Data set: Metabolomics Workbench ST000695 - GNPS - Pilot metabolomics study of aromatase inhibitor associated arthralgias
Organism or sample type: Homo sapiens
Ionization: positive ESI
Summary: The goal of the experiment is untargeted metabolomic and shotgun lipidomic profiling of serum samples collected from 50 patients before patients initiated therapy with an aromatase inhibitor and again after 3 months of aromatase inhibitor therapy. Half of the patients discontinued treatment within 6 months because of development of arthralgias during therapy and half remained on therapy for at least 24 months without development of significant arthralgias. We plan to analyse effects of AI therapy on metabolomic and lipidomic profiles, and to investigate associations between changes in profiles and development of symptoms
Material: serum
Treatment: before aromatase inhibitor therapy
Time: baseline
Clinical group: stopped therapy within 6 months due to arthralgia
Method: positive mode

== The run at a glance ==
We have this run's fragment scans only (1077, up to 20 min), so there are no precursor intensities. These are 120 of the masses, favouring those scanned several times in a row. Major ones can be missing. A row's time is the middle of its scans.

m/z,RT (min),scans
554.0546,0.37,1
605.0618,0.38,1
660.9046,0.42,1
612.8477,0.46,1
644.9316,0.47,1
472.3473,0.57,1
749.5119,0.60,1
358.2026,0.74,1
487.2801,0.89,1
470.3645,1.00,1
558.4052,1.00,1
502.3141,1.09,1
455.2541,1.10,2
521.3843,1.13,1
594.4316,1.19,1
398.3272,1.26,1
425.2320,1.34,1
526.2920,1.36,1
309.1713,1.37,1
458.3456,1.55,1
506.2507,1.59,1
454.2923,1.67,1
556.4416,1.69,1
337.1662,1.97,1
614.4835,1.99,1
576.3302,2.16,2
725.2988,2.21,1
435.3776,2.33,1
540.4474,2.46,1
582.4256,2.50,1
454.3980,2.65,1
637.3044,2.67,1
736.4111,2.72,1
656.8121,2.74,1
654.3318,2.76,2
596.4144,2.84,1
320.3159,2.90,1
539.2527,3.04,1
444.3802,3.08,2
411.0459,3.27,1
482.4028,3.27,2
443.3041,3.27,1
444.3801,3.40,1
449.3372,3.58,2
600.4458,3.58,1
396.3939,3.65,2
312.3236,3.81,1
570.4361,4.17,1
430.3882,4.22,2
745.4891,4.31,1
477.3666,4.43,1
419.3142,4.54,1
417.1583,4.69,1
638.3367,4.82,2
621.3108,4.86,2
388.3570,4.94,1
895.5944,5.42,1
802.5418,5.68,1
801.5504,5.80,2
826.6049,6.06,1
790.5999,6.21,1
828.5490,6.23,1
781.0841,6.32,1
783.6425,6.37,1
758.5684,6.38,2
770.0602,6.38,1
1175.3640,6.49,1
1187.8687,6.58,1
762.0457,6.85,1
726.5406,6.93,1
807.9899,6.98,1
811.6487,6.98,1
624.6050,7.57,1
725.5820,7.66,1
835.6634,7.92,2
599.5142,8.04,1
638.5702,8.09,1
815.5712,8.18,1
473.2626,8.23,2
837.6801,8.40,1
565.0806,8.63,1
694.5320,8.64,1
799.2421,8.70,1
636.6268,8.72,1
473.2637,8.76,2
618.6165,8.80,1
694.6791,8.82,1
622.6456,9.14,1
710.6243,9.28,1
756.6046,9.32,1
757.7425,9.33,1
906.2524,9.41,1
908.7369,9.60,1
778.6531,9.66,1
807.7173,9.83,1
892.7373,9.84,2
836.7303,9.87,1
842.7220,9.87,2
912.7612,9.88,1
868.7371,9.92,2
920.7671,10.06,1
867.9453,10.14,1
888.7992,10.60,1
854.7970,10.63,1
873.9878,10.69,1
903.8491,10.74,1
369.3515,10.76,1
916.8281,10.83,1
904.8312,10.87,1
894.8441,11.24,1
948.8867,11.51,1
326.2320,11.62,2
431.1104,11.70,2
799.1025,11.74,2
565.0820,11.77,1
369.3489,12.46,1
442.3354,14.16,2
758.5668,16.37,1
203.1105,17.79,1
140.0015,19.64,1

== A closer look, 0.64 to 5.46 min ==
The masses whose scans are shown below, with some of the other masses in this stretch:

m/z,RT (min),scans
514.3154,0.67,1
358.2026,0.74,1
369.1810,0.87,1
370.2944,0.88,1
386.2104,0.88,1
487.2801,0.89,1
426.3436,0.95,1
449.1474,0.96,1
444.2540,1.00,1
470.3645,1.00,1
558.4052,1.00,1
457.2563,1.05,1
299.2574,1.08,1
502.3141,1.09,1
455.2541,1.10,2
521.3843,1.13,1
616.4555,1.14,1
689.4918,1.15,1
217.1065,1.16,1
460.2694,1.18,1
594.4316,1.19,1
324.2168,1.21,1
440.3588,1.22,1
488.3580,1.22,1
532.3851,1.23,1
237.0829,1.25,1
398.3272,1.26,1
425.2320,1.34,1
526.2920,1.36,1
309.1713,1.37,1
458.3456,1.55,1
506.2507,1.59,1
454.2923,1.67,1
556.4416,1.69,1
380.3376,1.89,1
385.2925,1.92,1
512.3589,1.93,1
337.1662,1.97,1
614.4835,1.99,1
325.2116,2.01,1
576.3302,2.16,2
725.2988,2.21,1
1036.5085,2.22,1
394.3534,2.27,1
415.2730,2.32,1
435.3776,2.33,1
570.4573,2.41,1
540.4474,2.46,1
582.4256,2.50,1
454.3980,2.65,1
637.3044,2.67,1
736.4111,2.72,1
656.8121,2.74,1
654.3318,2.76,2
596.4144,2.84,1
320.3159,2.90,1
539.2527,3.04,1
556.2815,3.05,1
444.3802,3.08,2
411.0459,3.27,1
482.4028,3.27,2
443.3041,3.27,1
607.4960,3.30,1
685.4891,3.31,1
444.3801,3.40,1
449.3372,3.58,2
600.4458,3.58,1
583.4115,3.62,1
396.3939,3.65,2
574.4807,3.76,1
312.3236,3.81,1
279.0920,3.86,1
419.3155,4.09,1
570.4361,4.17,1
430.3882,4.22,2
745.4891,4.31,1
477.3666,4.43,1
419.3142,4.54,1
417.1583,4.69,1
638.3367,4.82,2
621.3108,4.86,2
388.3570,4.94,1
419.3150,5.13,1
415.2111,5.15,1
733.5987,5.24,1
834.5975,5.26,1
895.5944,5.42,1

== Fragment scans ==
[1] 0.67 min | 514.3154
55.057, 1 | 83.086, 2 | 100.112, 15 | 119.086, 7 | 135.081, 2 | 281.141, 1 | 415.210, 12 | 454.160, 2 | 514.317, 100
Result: Tentative formulas, best first: C30H44NO6+ 0.57. Under C30H44NO6+: peaks explained: 415.210 C24H31O6+, 135.081 C9H11O+, 119.086 C9H11+, 100.112 C6H14N+, 83.086 C6H11+.

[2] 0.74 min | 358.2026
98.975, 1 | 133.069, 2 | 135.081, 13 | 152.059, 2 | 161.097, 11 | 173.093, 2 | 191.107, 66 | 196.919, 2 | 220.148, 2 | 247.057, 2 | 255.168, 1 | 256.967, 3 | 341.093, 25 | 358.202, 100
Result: Likely Bisphenol A diglycidyl ether, CC(C)(c1ccc(OCC2CO2)cc1)c1ccc(OCC2CO2)cc1 (C21H24O4, [M+NH4]+). Likely class: Benzene and substituted derivatives.
Possible structures for C21H24O4 [M+NH4]+ (probability):
- Bisphenol A diglycidyl ether, CC(C)(c1ccc(OCC2CO2)cc1)c1ccc(OCC2CO2)cc1 (87%)
- none of these (13%)
Peaks:
- 135.081: C9H11O+
- 161.097: C11H13O+ (C10H15NO3 lost)
- 191.107: C12H15O2+ (C9H13NO2 lost)
- 358.202: C21H28NO4+ (precursor)

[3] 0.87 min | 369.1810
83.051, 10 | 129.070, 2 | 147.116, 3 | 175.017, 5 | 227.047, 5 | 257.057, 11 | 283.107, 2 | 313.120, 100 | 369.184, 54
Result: Ion formula probably C21H25N2O4+.
Peaks:
- 257.057: C13H9N2O4+ (C8H16 lost)
- 313.120: C17H17N2O4+ (C4H8 lost)
- 369.184: C21H25N2O4+ (precursor)

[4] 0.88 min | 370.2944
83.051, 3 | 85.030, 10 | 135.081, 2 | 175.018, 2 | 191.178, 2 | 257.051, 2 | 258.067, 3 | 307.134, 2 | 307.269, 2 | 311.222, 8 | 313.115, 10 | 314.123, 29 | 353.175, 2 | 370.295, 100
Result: Ion formula C21H40NO4+; adduct and structure open. A better scan would help confirm this.

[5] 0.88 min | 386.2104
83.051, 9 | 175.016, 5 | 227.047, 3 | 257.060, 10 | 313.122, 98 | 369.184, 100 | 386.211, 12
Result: Ion formula probably C19H33NO5P+.
Peaks:
- 175.016: C6H8O4P+
- 313.122: C15H22O5P+ (C4H11N lost)
- 369.184: C19H30O5P+ (NH3 lost)
- 386.211: C19H33NO5P+ (precursor)

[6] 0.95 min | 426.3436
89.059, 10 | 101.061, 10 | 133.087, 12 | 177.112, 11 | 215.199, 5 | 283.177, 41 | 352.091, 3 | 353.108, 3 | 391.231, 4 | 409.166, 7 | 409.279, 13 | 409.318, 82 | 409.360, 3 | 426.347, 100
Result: Ion formula probably C21H48NO7+. A better scan would help confirm this.
Possible structures for C21H44O7 [M+NH4]+ (probability):
- CCCCCCCCCOCCOCCOCCOCCOCCOCCO (37%)
- none of these (63%)
Peaks:
- 89.059: C4H9O2+
- 133.087: C6H13O3+
- 177.112: C8H17O4+
- 283.177: C12H27O7+ (C9H21N lost)
- 409.318: C21H45O7+ (NH3 lost)
- 426.347: C21H48NO7+ (precursor)

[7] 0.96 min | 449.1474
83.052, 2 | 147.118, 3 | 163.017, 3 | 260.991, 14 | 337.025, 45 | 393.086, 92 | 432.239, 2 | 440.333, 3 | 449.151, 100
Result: Ion formula probably C19H31O8P2+. A better scan would help confirm this.
Possible structures for C19H30O8P2 [M+H]+ (probability):
- CC(C)(C)c1ccc(OP2(=O)OCC3(COP(=O)(O)OC3)CO2)c(C(C)(C)C)c1 (32%)
- none of these (68%)
Peaks:
- 337.025: C11H15O8P2+ (C8H16 lost)
- 393.086: C15H23O8P2+ (C4H8 lost)
- 449.151: C19H31O8P2+ (precursor)

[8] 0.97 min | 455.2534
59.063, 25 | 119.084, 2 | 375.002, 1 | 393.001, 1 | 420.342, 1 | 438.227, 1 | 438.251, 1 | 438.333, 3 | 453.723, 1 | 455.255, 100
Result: Ion formula probably C26H35N2O5+. This ion alone may not settle the call.

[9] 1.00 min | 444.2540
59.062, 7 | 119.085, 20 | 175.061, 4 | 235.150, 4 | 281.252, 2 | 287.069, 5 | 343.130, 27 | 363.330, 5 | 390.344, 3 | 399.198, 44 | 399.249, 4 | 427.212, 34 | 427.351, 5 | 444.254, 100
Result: Neutral losses: C2H7N to 399.198. By mass alone: 119.085 C9H11+.

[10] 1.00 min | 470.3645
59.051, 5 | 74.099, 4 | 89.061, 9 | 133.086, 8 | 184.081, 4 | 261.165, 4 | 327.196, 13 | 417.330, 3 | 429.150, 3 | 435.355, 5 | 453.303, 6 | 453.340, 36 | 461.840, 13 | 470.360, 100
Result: Neutral losses: NH3 to 453.340.

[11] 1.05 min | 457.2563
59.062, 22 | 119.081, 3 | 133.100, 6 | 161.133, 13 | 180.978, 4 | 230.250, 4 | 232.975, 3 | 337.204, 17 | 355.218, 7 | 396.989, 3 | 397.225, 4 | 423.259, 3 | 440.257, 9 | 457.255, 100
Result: By mass alone: 161.133 C12H17+, 119.081 C4H11N2O2+.

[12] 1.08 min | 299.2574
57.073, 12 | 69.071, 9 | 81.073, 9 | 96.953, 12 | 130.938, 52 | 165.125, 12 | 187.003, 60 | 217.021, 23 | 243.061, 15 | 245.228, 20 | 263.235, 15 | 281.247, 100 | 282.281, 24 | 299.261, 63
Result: Neutral losses: H2O to 281.247. By mass alone: 69.071 C5H9+.

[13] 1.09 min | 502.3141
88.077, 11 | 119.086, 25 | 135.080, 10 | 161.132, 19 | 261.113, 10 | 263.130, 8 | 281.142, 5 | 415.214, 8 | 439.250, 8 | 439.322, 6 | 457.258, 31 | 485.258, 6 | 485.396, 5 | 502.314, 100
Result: Neutral losses: C2H7N to 457.258. By mass alone: 161.132 C12H17+, 119.086 C9H11+. Tentative formulas, best first: C29H44NO6+ 0.36.

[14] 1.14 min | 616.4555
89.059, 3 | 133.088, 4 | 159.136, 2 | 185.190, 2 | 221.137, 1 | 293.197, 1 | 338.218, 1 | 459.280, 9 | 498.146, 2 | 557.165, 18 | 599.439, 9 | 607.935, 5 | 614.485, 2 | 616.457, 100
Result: By mass alone: 89.059 C4H9O2+.

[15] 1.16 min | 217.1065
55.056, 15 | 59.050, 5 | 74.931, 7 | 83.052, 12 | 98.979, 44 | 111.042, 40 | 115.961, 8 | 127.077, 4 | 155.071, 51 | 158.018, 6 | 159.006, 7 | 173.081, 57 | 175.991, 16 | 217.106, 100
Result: Likely Lactone G (AA-DEG), O=C1CCCCC(=O)OCCOCCO1 or a close isomer (C10H16O5, [M+H]+).

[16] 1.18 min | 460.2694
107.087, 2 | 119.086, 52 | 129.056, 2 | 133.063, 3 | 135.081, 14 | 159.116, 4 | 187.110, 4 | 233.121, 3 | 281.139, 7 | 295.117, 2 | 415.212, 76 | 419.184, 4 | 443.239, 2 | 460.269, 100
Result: Ion formula probably C26H38NO6+.
Peaks:
- 119.086: C9H11+
- 135.081: C9H11O+
- 281.139: C15H21O5+ (C11H17NO lost)
- 415.212: C24H31O6+ (C2H7N lost)
- 460.269: C26H38NO6+ (precursor)

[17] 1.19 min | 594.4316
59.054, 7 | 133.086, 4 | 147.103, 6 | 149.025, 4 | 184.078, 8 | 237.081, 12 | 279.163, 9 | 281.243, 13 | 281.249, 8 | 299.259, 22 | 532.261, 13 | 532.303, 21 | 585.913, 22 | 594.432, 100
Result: By mass alone: 147.103 C7H15O3+.

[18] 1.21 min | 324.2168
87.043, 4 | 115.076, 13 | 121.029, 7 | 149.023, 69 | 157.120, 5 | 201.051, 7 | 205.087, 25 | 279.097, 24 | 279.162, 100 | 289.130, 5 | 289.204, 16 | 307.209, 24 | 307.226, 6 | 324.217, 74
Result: Ion formula probably C18H30NO4+. A better scan would help confirm this.

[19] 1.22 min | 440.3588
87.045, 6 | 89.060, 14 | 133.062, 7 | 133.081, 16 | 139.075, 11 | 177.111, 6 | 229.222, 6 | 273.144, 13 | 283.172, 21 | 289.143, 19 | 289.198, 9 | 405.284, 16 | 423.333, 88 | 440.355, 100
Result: Neutral losses: NH3 to 423.333. By mass alone: 89.060 C4H9O2+, 87.045 C4H7O2+.

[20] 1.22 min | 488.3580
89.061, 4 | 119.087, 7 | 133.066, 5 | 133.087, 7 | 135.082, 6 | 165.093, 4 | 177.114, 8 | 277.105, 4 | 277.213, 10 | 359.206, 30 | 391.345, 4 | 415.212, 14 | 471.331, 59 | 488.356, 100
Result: Likely CC(C)(C)CC(C)(C)c1ccc(OCCOCCOCCOCCOCCOCCO)cc1 (C26H46O7, [M+NH4]+). Likely class: Benzene and substituted derivatives.
Possible structures for C26H46O7 [M+NH4]+ (probability):
- CC(C)(C)CC(C)(C)c1ccc(OCCOCCOCCOCCOCCOCCO)cc1 (76%)
- none of these (24%)
Peaks:
- 119.087: C9H11+
- 133.066: C9H9O+
- 135.082: C9H11O+
- 359.206: C18H31O7+ (C8H19N lost)
- 471.331: C26H47O7+ (NH3 lost)
- 488.356: C26H50NO7+ (precursor)

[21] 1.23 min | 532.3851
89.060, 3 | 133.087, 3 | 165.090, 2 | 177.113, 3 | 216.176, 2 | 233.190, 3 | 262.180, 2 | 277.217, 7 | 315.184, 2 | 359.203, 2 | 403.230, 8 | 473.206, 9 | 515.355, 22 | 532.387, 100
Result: [M+NH4]+ of C28H50O8; best candidate, uncertain: CC(C)(C)CC(C)(C)c1ccc(OCCOCCOCCOCCOCCOCCOCCO)cc1. A better scan would help confirm this.
Possible structures for C28H50O8 [M+NH4]+ (probability):
- CC(C)(C)CC(C)(C)c1ccc(OCCOCCOCCOCCOCCOCCOCCO)cc1 (58%)
- CCCCCC(C)(C)c1ccc(OCCOCCOCCOCCOCCOCCOCCO)cc1 (4%)
- CCCCCCCCc1ccc(OCCOCCOCCOCCOCCOCCOCCO)cc1 (3%)
- none of these (35%)
Peaks:
- 216.176: C15H22N+
- 233.190: C16H25O+
- 262.180: C16H24NO2+
- 277.217: C18H29O2+
- 515.355: C28H51O8+ (NH3 lost)
- 532.387: C28H54NO8+ (precursor)

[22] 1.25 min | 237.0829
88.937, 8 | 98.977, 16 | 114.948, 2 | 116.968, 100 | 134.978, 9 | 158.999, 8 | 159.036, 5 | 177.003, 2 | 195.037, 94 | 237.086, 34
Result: Reads as inorganic or metal-containing ion.

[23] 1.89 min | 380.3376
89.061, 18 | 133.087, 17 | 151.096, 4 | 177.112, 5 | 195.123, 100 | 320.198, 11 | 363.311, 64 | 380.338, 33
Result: Likely 3,6,9,12-Tetraoxatetracosan-1-ol, CCCCCCCCCCCCOCCOCCOCCOCCO or a close isomer (C20H42O5, [M+NH4]+). Likely class: Organooxygen compounds.
Peaks:
- 195.123: C8H19O5+ (C12H27N lost)
- 363.311: C20H43O5+ (NH3 lost)
- 380.338: C20H46NO5+ (precursor)

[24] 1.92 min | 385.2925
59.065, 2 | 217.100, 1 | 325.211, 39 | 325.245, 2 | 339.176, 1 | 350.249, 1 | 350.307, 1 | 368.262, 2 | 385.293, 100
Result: Appears at about the same time as scan 23, and the two masses fit one molecule, C20H42O5, as [M+NH4]+ there and [M+Na]+ here. The ion is then C20H42NaO5+.

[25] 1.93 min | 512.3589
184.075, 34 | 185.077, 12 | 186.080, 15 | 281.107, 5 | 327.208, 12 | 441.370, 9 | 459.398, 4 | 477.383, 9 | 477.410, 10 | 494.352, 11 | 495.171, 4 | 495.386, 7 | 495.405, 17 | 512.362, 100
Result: Neutral losses: H2O to 494.352.

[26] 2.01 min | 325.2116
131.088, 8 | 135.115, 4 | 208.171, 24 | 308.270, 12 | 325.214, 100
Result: Ion formula probably C17H29N2O4+.
Possible structures for C17H28N2O4 [M+H]+ (probability):
- CC(=O)N(CC(=O)O)C1CCCN(C(=O)CCC2CCC2)CC1 (21%)
- CC(=O)N(CC(=O)O)C1CCCN(C(=O)CC2CCCC2)CC1 (6%)
- none of these (73%)
Peaks:
- 208.171: C13H22NO+ (C4H7NO3 lost)
- 325.214: C17H29N2O4+ (precursor)

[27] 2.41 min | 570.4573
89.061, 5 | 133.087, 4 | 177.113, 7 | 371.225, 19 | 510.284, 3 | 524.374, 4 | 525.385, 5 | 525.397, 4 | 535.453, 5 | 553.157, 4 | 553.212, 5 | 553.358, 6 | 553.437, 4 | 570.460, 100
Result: Ion formula probably C29H64NO9+. The call may need more than this one scan.

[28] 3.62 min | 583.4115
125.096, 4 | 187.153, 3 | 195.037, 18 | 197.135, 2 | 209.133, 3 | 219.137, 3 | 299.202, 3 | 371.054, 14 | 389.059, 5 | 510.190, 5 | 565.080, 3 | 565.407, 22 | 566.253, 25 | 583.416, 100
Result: Ion formula probably C40H55O3+.

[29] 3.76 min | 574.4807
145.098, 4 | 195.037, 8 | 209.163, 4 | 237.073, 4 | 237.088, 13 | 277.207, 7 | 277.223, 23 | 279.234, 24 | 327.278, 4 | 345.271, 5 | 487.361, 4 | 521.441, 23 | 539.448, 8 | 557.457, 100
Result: Ion formula C36H64NO4+; adduct and structure open. A better scan would help confirm this.
Peaks:
- 279.234: C18H31O2+
- 539.448: C36H59O3+ (H2O + NH3 lost)
- 557.457: C36H61O4+ (NH3 lost)

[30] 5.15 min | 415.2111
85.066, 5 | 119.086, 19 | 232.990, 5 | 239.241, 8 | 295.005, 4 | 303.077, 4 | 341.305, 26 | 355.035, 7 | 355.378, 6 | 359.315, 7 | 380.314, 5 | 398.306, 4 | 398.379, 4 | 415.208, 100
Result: By mass alone: 119.086 C9H11+, 85.066 C5H9O+.

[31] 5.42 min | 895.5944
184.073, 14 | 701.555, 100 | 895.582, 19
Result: Ion formula probably C45H88N2O13P+. This ion alone may not settle the call.
Peaks:
- 184.073: C5H15NO4P+
- 701.555: C40H77O9+ (C5H11N2O4P lost)

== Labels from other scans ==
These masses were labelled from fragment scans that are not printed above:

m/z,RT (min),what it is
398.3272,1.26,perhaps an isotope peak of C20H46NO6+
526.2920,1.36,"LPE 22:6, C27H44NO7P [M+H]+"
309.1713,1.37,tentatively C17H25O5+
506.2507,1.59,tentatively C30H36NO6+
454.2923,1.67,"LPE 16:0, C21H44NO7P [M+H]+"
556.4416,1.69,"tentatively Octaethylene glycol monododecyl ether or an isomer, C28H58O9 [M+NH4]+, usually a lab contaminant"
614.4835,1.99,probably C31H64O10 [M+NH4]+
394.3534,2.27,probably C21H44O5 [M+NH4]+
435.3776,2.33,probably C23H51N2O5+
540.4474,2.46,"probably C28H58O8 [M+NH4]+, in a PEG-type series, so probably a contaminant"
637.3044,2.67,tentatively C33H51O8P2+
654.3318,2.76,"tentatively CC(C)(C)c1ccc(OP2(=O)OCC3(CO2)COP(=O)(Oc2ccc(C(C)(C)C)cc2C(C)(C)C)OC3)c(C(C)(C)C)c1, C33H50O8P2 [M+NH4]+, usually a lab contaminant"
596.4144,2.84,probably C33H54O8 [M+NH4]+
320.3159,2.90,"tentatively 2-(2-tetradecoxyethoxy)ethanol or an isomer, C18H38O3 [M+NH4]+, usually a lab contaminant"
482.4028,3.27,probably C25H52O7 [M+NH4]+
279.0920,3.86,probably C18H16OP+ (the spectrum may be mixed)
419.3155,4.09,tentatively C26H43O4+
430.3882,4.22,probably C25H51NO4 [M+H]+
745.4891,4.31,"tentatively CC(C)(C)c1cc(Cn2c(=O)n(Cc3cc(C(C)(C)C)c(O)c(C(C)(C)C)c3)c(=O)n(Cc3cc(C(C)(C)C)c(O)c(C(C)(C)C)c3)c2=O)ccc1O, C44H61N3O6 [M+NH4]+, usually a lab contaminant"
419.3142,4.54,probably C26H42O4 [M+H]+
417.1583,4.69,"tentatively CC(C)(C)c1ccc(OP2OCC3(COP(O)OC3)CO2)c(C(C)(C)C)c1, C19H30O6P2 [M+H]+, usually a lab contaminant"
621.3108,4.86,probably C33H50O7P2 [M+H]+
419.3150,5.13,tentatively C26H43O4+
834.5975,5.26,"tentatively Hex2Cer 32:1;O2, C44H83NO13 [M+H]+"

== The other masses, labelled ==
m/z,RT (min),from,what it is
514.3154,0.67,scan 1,unknown
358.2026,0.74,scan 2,"likely Bisphenol A diglycidyl ether, C21H24O4 [M+NH4]+, usually a lab contaminant"
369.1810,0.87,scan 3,tentatively C21H25N2O4+
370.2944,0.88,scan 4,probably C21H40NO4+
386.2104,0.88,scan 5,tentatively C19H33NO5P+
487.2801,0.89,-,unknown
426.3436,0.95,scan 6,tentatively C21H48NO7+
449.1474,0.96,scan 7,tentatively C19H31O8P2+
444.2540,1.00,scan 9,unknown
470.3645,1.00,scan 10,unknown
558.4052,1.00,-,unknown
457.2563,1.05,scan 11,unknown
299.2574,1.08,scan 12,unknown
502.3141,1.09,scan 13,unknown
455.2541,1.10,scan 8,tentatively C26H35N2O5+
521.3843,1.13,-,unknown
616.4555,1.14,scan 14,unknown
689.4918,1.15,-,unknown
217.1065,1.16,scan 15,"likely Lactone G (AA-DEG) or an isomer, C10H16O5 [M+H]+, usually a lab contaminant"
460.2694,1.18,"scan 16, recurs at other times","tentatively C26H38NO6+ (perhaps background, or a peak's tail)"
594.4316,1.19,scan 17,unknown
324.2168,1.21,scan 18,tentatively C18H30NO4+
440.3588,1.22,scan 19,unknown
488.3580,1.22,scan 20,"likely CC(C)(C)CC(C)(C)c1ccc(OCCOCCOCCOCCOCCOCCO)cc1, C26H46O7 [M+NH4]+, usually a lab contaminant"
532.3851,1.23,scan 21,"tentatively CC(C)(C)CC(C)(C)c1ccc(OCCOCCOCCOCCOCCOCCOCCO)cc1, C28H50O8 [M+NH4]+, usually a lab contaminant"
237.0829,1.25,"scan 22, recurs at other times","probably an inorganic or metal-containing ion (perhaps background, or a peak's tail)"
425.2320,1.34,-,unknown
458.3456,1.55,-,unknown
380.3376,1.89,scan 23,"likely 3,6,9,12-Tetraoxatetracosan-1-ol or an isomer, C20H42O5 [M+NH4]+, usually a lab contaminant"
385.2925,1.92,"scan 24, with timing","probably [M+Na]+ of the molecule that gives 380.3376 (likely 3,6,9,12-Tetraoxatetracosan-1-ol or an isomer), usually a lab contaminant"
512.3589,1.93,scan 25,unknown
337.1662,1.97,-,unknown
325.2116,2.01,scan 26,tentatively C17H29N2O4+
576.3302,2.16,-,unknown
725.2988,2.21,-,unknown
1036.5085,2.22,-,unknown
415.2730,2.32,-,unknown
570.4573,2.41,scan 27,tentatively C29H64NO9+
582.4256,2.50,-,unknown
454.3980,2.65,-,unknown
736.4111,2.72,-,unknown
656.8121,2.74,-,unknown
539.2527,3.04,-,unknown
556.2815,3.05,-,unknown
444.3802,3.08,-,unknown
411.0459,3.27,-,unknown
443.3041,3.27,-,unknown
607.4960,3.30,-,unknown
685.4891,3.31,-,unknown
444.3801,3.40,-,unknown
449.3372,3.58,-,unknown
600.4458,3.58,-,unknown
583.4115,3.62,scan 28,tentatively C40H55O3+
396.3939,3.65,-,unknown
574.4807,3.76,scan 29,probably C36H64NO4+
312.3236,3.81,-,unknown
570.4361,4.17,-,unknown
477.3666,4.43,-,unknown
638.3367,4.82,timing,probably [M+NH4]+ of the molecule that gives 621.3108 (C33H50O7P2)
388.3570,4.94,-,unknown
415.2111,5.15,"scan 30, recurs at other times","unknown (perhaps background, or a peak's tail)"
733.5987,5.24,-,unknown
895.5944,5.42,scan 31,tentatively C45H88N2O13P+

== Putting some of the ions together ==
- At 1.89 min, 2 masses probably come from one molecule, likely 3,6,9,12-Tetraoxatetracosan-1-ol or an isomer (C20H42O5), usually a lab contaminant: 380.3376 [M+NH4]+ and 385.2925 [M+Na]+.
- At 4.86 min, 2 masses probably come from one molecule, C33H50O7P2: 621.3108 [M+H]+ and 638.3367 [M+NH4]+.